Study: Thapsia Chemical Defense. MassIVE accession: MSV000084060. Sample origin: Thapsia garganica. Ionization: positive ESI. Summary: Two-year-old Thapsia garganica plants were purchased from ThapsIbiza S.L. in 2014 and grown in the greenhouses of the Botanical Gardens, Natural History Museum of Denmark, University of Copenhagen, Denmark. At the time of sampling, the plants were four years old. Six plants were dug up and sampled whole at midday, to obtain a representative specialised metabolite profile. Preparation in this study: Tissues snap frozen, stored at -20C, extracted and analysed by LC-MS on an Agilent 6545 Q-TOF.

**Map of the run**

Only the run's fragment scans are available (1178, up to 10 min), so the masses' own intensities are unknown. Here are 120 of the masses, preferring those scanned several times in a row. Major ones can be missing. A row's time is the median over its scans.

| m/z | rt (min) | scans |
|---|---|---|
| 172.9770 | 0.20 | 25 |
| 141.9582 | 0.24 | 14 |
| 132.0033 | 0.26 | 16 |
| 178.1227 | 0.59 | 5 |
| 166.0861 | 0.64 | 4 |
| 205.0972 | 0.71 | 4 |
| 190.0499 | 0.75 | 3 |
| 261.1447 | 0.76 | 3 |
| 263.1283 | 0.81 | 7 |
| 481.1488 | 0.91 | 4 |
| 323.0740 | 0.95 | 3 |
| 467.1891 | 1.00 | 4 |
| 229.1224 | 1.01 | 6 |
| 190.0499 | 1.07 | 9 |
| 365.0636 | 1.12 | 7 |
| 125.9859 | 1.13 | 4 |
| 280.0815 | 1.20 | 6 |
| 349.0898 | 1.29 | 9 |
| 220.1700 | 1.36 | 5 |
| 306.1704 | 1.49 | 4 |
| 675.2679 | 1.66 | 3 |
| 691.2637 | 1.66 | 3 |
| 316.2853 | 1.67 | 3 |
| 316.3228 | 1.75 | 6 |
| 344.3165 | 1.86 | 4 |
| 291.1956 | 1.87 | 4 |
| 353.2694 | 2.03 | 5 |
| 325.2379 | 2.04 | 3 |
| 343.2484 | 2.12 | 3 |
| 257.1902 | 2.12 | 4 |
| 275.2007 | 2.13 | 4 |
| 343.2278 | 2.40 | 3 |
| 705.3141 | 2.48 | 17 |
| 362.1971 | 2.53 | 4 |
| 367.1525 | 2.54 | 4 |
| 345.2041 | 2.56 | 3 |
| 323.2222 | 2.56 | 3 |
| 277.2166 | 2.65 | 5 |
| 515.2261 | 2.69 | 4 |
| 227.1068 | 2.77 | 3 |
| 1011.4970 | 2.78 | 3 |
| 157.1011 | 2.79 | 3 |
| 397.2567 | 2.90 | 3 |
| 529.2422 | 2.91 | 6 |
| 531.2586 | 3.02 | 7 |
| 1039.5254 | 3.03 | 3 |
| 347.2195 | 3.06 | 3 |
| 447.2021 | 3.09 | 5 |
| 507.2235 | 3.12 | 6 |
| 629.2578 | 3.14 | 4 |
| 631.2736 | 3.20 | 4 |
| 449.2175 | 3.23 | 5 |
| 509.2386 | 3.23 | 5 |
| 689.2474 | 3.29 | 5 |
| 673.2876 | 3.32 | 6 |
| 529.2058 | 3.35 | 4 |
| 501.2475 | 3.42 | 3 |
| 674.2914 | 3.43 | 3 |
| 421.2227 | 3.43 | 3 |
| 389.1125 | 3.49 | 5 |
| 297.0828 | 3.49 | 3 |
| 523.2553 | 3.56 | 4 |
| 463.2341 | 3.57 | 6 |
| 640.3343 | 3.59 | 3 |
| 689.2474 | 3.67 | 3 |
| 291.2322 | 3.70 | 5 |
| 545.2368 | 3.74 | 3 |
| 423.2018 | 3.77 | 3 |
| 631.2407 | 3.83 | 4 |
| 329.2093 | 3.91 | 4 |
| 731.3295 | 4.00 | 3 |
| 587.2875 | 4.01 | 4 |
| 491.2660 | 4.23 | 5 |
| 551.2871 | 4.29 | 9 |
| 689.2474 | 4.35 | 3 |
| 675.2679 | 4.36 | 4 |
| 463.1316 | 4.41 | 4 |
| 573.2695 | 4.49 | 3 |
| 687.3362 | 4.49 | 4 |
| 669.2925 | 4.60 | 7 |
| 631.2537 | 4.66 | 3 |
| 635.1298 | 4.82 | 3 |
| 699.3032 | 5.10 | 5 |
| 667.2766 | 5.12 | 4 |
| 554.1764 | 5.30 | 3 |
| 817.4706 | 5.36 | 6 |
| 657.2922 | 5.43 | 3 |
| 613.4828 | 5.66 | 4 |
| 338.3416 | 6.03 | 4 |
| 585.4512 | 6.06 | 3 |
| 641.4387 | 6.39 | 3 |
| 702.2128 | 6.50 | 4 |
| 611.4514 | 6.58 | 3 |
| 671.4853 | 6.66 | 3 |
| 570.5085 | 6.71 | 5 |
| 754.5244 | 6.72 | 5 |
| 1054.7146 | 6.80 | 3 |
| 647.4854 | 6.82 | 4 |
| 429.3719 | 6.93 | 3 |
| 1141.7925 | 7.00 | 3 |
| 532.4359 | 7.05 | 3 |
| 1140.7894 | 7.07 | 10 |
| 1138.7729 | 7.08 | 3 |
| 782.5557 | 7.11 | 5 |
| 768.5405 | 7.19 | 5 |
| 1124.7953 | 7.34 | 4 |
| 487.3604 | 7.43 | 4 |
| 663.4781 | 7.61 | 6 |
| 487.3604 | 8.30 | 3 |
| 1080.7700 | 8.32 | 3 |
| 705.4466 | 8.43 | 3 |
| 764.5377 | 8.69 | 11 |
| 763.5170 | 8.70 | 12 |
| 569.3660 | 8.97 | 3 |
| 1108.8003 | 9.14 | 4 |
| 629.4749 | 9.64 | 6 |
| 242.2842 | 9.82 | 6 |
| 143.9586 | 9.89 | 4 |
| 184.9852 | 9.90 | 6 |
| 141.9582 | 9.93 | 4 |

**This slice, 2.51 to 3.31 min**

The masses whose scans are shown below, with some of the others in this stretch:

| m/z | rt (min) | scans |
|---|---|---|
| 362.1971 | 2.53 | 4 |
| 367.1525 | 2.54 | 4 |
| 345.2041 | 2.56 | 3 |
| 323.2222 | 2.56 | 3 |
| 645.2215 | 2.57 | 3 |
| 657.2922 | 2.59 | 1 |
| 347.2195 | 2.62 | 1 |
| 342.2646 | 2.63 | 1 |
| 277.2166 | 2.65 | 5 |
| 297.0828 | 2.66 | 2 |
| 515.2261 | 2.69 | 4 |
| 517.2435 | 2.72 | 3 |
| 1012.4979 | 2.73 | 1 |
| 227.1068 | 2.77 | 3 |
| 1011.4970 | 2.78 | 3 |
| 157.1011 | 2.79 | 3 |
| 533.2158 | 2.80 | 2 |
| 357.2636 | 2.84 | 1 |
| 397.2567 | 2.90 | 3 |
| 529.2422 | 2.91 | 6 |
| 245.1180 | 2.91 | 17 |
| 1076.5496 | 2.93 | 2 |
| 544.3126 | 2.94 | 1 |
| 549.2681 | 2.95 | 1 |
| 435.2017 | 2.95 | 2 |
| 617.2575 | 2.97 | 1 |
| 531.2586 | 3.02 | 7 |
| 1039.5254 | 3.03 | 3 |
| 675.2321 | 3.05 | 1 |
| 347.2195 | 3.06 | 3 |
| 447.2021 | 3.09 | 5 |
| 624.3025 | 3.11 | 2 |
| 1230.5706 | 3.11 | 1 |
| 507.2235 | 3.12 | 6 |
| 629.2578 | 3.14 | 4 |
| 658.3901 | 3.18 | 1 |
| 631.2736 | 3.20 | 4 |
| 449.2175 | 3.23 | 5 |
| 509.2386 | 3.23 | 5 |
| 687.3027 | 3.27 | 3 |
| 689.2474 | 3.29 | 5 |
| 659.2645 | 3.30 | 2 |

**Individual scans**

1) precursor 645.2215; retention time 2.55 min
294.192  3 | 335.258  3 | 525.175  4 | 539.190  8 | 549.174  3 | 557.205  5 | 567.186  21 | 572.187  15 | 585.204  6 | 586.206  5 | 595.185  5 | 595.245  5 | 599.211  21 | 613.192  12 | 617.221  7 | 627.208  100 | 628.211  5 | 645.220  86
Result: Losses from the precursor: H2O to 627.208, CH4O to 613.192. Ranked ion formulas (unconfirmed): C36H34N2NaO8+ 0.36.

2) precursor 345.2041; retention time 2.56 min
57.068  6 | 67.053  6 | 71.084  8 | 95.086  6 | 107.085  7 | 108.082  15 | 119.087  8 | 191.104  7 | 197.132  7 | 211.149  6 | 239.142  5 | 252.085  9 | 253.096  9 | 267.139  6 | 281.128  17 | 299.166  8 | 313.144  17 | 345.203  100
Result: Best ion formula, uncertain: C19H30NaO4+. Another ion of the same compound would help confirm this.

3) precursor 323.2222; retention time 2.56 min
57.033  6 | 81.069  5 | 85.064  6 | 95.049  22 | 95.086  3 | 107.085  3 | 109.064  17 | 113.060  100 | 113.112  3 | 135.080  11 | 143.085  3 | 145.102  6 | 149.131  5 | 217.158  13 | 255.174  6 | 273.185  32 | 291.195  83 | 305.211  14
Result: Ion formula C19H31O4+; adduct and structure open. Confidence 0.96.
Peaks: 57.033 C3H5O+; 81.069 C6H9+; 85.064 C5H9O+; 95.049 C6H7O+; 109.064 C7H9O+; 113.060 C6H9O2+; 135.080 C9H11O+; 149.131 C11H17+; 217.158 C15H21O+; 255.174 C18H23O+; 273.185 C18H25O2+; 291.195 C18H27O3+; 305.211 C19H29O3+

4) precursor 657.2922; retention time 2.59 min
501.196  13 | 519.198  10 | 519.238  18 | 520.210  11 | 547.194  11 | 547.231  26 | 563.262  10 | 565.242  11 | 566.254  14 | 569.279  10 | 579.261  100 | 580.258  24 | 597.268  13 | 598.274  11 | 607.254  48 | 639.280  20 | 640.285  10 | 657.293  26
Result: Best ion formula, uncertain: C36H41N4O8+. Confidence 0.57.
Chance of each structure for C36H40N4O8 [M+H]+: 20% Cc1c2[nH]c(c1CCC(=O)O)C=c1[nH]c(c(CCC(=O)O)c1C)=Cc1[nH]c(c(CCC(=O)O)c1C)C=c1[nH]c(c(CCC(=O)O)c1C)=C2; 3% C=CC1=C(C)C(=CC2=NC(=C3c4[nH]c(C(O)c5[nH]c(C=O)c(C)c5CC)c(C)c4C(=O)C3C(=O)OC)C(CCC(=O)OC)C2C)NC1=O (in silico); 77% not listed
Peaks: 501.196 C24H29N4O8+; 519.198 C30H31O8+; 565.242 C33H33N4O5+; 566.254 C35H36NO6+; 579.261 C34H35N4O5+; 580.258 C35H36N2O6+•; 597.268 C34H37N4O6+; 607.254 C35H35N4O6+; 639.280 C36H39N4O7+; 640.285 C36H40N4O7+•; 657.293 precursor

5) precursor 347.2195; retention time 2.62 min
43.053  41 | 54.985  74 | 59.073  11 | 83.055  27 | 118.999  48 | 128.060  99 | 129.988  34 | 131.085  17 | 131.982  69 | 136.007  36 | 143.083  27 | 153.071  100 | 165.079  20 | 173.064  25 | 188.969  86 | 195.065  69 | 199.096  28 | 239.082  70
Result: Best ion formula, uncertain: C19H32NaO4+. Another ion of the same compound would help confirm this.

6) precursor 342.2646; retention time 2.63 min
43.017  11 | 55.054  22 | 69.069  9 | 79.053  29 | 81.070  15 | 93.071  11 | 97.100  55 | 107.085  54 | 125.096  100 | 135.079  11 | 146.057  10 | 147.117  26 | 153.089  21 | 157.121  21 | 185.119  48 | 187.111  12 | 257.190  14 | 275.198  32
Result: Best ion formula, uncertain: C19H36NO4+. Confidence 0.83.
Peaks: 43.017 C2H3O+; 55.054 C4H7+; 69.069 C5H9+; 79.053 C6H7+; 81.070 C6H9+; 97.100 C7H13+; 107.085 C8H11+; 125.096 C8H13O+; 135.079 C9H11O+; 147.117 C11H15+; 153.089 C9H13O2+; 157.121 C9H17O2+; 185.119 C13H15N+•; 187.111 C13H15O+; 257.190 C18H25O+; 275.198 C18H27O2+

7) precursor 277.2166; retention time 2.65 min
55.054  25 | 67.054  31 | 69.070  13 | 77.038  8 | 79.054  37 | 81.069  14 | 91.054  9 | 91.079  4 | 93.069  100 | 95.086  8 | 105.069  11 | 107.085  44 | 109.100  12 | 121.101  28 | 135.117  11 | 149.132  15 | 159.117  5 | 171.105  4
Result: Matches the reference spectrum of FA 18:3;O: C18H30O3, ion [M+H-H2O]+.
Peaks: 55.054 C4H7+; 67.054 C5H7+; 69.070 C5H9+; 79.054 C6H7+; 81.069 C6H9+; 91.054 C7H7+; 93.069 C7H9+; 95.086 C7H11+; 105.069 C8H9+; 107.085 C8H11+; 109.100 C8H13+; 121.101 C9H13+; 135.117 C10H15+; 149.132 C11H17+; 159.117 C12H15+

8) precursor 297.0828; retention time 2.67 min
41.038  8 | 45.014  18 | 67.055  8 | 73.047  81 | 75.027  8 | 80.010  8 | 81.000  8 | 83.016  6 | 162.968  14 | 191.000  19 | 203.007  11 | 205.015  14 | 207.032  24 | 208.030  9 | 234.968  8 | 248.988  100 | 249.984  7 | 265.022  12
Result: Likely siloxane background ion. Confidence 0.95.

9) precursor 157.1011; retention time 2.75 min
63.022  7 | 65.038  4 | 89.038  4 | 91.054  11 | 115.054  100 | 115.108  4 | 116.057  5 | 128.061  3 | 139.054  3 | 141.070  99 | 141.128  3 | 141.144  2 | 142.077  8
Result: Ion formula C12H13+; adduct and structure open. Confidence 1.00.
Peaks: 63.022 C5H3+; 65.038 C5H5+; 91.054 C7H7+; 115.054 C9H7+; 141.070 C11H9+

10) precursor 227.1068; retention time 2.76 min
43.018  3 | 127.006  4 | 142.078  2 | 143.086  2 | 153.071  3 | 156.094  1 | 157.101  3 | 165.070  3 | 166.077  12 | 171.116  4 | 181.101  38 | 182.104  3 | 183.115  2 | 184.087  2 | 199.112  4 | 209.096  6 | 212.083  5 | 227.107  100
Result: Ion formula C15H15O2+; adduct and structure open. Confidence 1.00.
Peaks: 43.018 C2H3O+; 143.086 C11H11+; 157.101 C12H13+; 165.070 C13H9+; 166.077 C13H10+•; 171.116 C13H15+; 181.101 C14H13+; 183.115 C14H15+; 199.112 C14H15O+; 209.096 C15H13O+; 212.083 C14H12O2+•; 227.107 precursor

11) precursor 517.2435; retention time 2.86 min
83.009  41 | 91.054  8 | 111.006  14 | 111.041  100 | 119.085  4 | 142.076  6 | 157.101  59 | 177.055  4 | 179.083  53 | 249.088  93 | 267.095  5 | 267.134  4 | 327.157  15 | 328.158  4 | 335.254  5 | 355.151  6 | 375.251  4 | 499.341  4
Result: Best ion formula, uncertain: C28H37O9+. This scan alone may not settle the call. Some main peaks are unassigned, so the spectrum may be mixed.

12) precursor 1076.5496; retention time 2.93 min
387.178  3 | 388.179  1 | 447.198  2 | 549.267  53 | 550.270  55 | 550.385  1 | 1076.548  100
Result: Best ion formula, uncertain: C54H84NaO20+. The selected precursor is its M+1 isotope peak.

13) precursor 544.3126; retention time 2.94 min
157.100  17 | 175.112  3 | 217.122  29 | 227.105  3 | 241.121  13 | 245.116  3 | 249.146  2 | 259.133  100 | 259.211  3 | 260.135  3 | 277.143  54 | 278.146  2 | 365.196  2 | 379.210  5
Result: Ion C27H46NO10+, likely [M+NH4]+ of C27H42O10; structure open. Confidence 0.96.
Peaks: 157.100 C12H13+; 217.122 C14H17O2+; 241.121 C16H17O2+; 259.133 C16H19O3+; 277.143 C16H21O4+; 379.210 C21H31O6+

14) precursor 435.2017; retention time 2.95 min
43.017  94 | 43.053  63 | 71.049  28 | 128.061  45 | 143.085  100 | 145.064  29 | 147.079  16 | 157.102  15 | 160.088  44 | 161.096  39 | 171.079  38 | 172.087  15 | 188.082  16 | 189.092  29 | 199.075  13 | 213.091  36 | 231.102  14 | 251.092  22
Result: Best ion formula, uncertain: C23H31O8+. Confidence 0.56.
Peaks: 43.017 C2H3O+; 43.053 C3H7+; 71.049 C4H7O+; 128.061 C10H8+•; 143.085 C11H11+; 145.064 C10H9O+; 147.079 C10H11O+; 160.088 C11H12O+•; 161.096 C11H13O+; 171.079 C12H11O+; 172.087 C12H12O+•; 188.082 C12H12O2+•; 199.075 C13H11O2+; 213.091 C14H13O2+; 231.102 C14H15O3+; 251.092 C13H15O5+

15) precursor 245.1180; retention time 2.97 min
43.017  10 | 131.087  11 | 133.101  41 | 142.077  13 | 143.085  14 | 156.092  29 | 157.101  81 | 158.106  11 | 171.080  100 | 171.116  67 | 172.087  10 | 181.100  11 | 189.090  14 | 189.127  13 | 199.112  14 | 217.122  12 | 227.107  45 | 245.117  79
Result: Ion formula C15H17O3+; adduct and structure open. Confidence 1.00.
Peaks: 43.017 C2H3O+; 133.101 C10H13+; 142.077 C11H10+•; 143.085 C11H11+; 156.092 C12H12+•; 157.101 C12H13+; 171.080 C12H11O+; 171.116 C13H15+; 172.087 C12H12O+•; 181.100 C14H13+; 189.090 C12H13O2+; 189.127 C13H17O+; 199.112 C14H15O+; 217.122 C14H17O2+; 227.107 C15H15O2+; 245.117 precursor

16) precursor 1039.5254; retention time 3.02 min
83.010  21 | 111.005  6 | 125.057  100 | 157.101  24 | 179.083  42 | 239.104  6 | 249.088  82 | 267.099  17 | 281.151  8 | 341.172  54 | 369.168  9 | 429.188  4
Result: Best ion formula, uncertain: C54H80NaO18+. Confidence 0.71.
Peaks: 83.010 C2H4NaO2+; 111.005 C3H4NaO3+; 125.057 C5H10NaO2+; 157.101 C12H13+

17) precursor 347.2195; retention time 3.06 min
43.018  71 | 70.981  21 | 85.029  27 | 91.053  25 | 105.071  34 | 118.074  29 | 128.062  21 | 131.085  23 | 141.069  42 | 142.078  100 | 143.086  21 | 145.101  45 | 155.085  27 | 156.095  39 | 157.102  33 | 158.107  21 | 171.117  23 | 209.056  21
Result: Ion C21H31O4+, likely [M+H]+ of C21H30O4; structure open. Confidence 0.81.
Peaks: 43.018 C2H3O+; 85.029 C4H5O2+; 91.053 C7H7+; 105.071 C8H9+; 128.062 C10H8+•; 131.085 C10H11+; 141.069 C11H9+; 142.078 C11H10+•; 143.086 C11H11+; 145.101 C11H13+; 155.085 C12H11+; 157.102 C12H13+; 171.117 C13H15+

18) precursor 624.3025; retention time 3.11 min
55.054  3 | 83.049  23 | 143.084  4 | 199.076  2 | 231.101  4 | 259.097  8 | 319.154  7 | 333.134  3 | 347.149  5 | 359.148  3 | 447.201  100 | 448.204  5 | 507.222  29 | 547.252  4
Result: Ion C31H46NO12+, likely [M+NH4]+ of C31H42O12; structure open. Confidence 0.99. Class: Carboxylic acids and derivatives.
Chance of each structure for C31H42O12 [M+NH4]+: 19% CC=C(C)C(=O)OC1C(C)=C2C(C1OC(=O)C(C)=CC)C(C)(OC(C)=O)CC(OC(=O)CCC)C1(O)C2OC(=O)C1(C)O; 6% CC=C(C)C(=O)OC1C(C)=C2C(C1OC(=O)C=C(C)C)C(C)(OC(C)=O)CC(OC(=O)CCC)C1(O)C2OC(=O)C1(C)O (in silico); 75% not listed
Peaks: 83.049 C5H7O+; 143.084 C11H11+; 231.101 C14H15O3+; 259.097 C15H15O4+; 319.154 C18H23O5+; 347.149 C19H23O6+; 447.201 C24H31O8+; 507.222 C26H35O10+

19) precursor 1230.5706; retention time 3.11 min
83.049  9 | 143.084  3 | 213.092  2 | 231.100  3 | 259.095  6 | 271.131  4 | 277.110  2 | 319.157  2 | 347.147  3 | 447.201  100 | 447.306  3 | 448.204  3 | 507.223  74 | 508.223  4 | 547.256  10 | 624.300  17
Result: Elutes with scan 18, and the two masses fit one molecule, C31H42O12, as [M+NH4]+ there and [2M+NH4]+ here. The ion is then C62H88NO24+.
Peaks: 83.049 C5H7O+; 259.095 C15H15O4+; 271.131 C17H19O3+; 447.201 C24H31O8+

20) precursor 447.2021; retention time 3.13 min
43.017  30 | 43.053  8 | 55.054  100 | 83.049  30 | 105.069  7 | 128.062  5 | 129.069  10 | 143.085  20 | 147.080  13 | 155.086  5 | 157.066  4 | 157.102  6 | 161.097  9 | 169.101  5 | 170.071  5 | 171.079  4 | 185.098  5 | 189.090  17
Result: Ion C24H31O8+, likely [M+H]+ of C24H30O8; structure open. Confidence 0.92.
Peaks: 43.017 C2H3O+; 43.053 C3H7+; 55.054 C4H7+; 83.049 C5H7O+; 105.069 C8H9+; 129.069 C10H9+; 143.085 C11H11+; 147.080 C10H11O+; 155.086 C12H11+; 169.101 C13H13+; 171.079 C12H11O+; 189.090 C12H13O2+

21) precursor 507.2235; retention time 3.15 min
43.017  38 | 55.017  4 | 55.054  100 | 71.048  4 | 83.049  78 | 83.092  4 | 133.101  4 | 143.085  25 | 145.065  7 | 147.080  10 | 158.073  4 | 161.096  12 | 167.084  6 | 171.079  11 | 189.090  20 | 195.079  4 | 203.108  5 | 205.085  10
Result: Best ion formula, uncertain: C26H35O10+. Confidence 0.59.
Peaks: 43.017 C2H3O+; 55.054 C4H7+; 71.048 C4H7O+; 83.049 C5H7O+; 143.085 C11H11+; 145.065 C10H9O+; 147.080 C10H11O+; 161.096 C11H13O+; 167.084 C13H11+; 171.079 C12H11O+; 189.090 C12H13O2+; 195.079 C14H11O+; 205.085 C12H13O3+

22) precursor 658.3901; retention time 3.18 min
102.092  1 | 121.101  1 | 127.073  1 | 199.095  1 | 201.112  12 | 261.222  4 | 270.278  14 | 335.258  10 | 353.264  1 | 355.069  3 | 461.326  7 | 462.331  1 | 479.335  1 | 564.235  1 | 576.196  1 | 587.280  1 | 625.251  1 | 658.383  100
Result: By mass alone: 121.101 C9H13+, 102.092 C5H12NO+.

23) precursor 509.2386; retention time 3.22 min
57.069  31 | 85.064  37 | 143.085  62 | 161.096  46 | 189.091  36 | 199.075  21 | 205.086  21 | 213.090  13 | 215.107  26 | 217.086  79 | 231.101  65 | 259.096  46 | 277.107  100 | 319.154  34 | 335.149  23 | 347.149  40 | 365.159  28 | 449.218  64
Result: Best ion formula, uncertain: C26H37O10+. Confidence 0.77.
Peaks: 57.069 C4H9+; 85.064 C5H9O+; 143.085 C11H11+; 161.096 C11H13O+; 189.091 C12H13O2+; 199.075 C13H11O2+; 205.086 C12H13O3+; 213.090 C14H13O2+; 215.107 C14H15O2+; 217.086 C13H13O3+; 231.101 C14H15O3+; 259.096 C15H15O4+; 277.107 C15H17O5+; 319.154 C18H23O5+; 335.149 C18H23O6+; 347.149 C19H23O6+; 365.159 C19H25O7+; 449.218 C24H33O8+

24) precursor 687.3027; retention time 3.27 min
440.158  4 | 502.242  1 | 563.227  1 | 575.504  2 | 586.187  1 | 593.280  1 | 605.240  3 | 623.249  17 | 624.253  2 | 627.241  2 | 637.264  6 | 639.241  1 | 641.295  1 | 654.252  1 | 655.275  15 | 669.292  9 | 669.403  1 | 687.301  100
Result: Ion C37H43N4O9+, likely [M+H]+ of C37H42N4O9; structure open. Confidence 0.92.
Peaks: 440.158 C26H22N3O4+; 502.242 C27H36NO8+; 563.227 C32H35O9+; 593.280 C33H41N2O8+; 605.240 C35H33N4O6+; 623.249 C35H35N4O7+; 627.241 C34H35N4O8+; 637.264 C36H37N4O7+; 639.241 C35H35N4O8+; 641.295 C36H41N4O7+; 655.275 C36H39N4O8+; 669.292 C37H41N4O8+; 687.301 precursor

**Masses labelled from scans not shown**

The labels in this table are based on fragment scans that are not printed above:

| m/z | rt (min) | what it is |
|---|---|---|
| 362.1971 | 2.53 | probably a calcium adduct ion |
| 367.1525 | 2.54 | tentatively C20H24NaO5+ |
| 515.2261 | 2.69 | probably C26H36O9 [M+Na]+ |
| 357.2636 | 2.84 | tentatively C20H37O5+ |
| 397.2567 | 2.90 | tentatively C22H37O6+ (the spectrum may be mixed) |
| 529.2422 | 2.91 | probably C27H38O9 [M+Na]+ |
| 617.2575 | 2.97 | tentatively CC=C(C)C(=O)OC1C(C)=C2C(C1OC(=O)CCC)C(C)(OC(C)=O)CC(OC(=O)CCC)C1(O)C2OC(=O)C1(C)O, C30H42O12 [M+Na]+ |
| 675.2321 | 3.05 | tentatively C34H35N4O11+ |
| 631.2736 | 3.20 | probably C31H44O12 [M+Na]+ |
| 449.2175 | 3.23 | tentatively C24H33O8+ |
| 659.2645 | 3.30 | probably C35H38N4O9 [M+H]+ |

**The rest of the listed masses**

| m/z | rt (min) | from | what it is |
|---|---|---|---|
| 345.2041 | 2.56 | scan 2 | tentatively C19H30NaO4+ |
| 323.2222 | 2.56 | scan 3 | C19H31O4+ |
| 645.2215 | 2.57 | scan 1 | not assigned |
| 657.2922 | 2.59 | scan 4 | tentatively C36H41N4O8+ |
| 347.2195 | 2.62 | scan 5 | tentatively C19H32NaO4+ |
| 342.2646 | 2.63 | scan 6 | tentatively C19H36NO4+ |
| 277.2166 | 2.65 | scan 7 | putatively FA 18:3;O, C18H30O3 [M+H-H2O]+ |
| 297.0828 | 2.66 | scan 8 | probably a siloxane background ion |
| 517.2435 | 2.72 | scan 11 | tentatively C28H37O9+ (the spectrum may be mixed) |
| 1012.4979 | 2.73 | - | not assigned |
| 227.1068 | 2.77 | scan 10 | C15H15O2+ |
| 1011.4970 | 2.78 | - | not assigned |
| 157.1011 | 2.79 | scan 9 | C12H13+ |
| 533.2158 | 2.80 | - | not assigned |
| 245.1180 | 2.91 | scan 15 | C15H17O3+ |
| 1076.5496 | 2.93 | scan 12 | perhaps an isotope peak of C54H84NaO20+ |
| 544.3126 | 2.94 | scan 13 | probably C27H42O10 [M+NH4]+ |
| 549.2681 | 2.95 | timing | probably [M+Na]+ of the molecule that gives 544.3126 (C27H42O10) |
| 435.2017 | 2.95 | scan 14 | tentatively C23H31O8+ |
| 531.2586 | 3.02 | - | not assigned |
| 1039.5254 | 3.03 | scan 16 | tentatively C54H80NaO18+ |
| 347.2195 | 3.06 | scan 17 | probably C21H30O4 [M+H]+ |
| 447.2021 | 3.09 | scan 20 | probably C24H30O8 [M+H]+ |
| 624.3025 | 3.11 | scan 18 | probably C31H42O12 [M+NH4]+ |
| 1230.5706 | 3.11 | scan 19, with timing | probably [2M+NH4]+ of the molecule that gives 624.3025 (C31H42O12) |
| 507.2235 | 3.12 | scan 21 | tentatively C26H35O10+ |
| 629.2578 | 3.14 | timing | probably [M+Na]+ of the molecule that gives 624.3025 (C31H42O12) |
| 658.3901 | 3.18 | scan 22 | not assigned |
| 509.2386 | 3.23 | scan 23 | tentatively C26H37O10+ |
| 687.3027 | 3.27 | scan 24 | probably C37H42N4O9 [M+H]+ |
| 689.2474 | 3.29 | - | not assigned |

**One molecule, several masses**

- At 2.94 min, 2 masses probably come from one molecule, C27H42O10: 544.3126 [M+NH4]+ and 549.2681 [M+Na]+.
- At 3.11 min, 3 masses probably come from one molecule, C31H42O12: 624.3025 [M+NH4]+, 629.2578 [M+Na]+ and 1230.5706 [2M+NH4]+.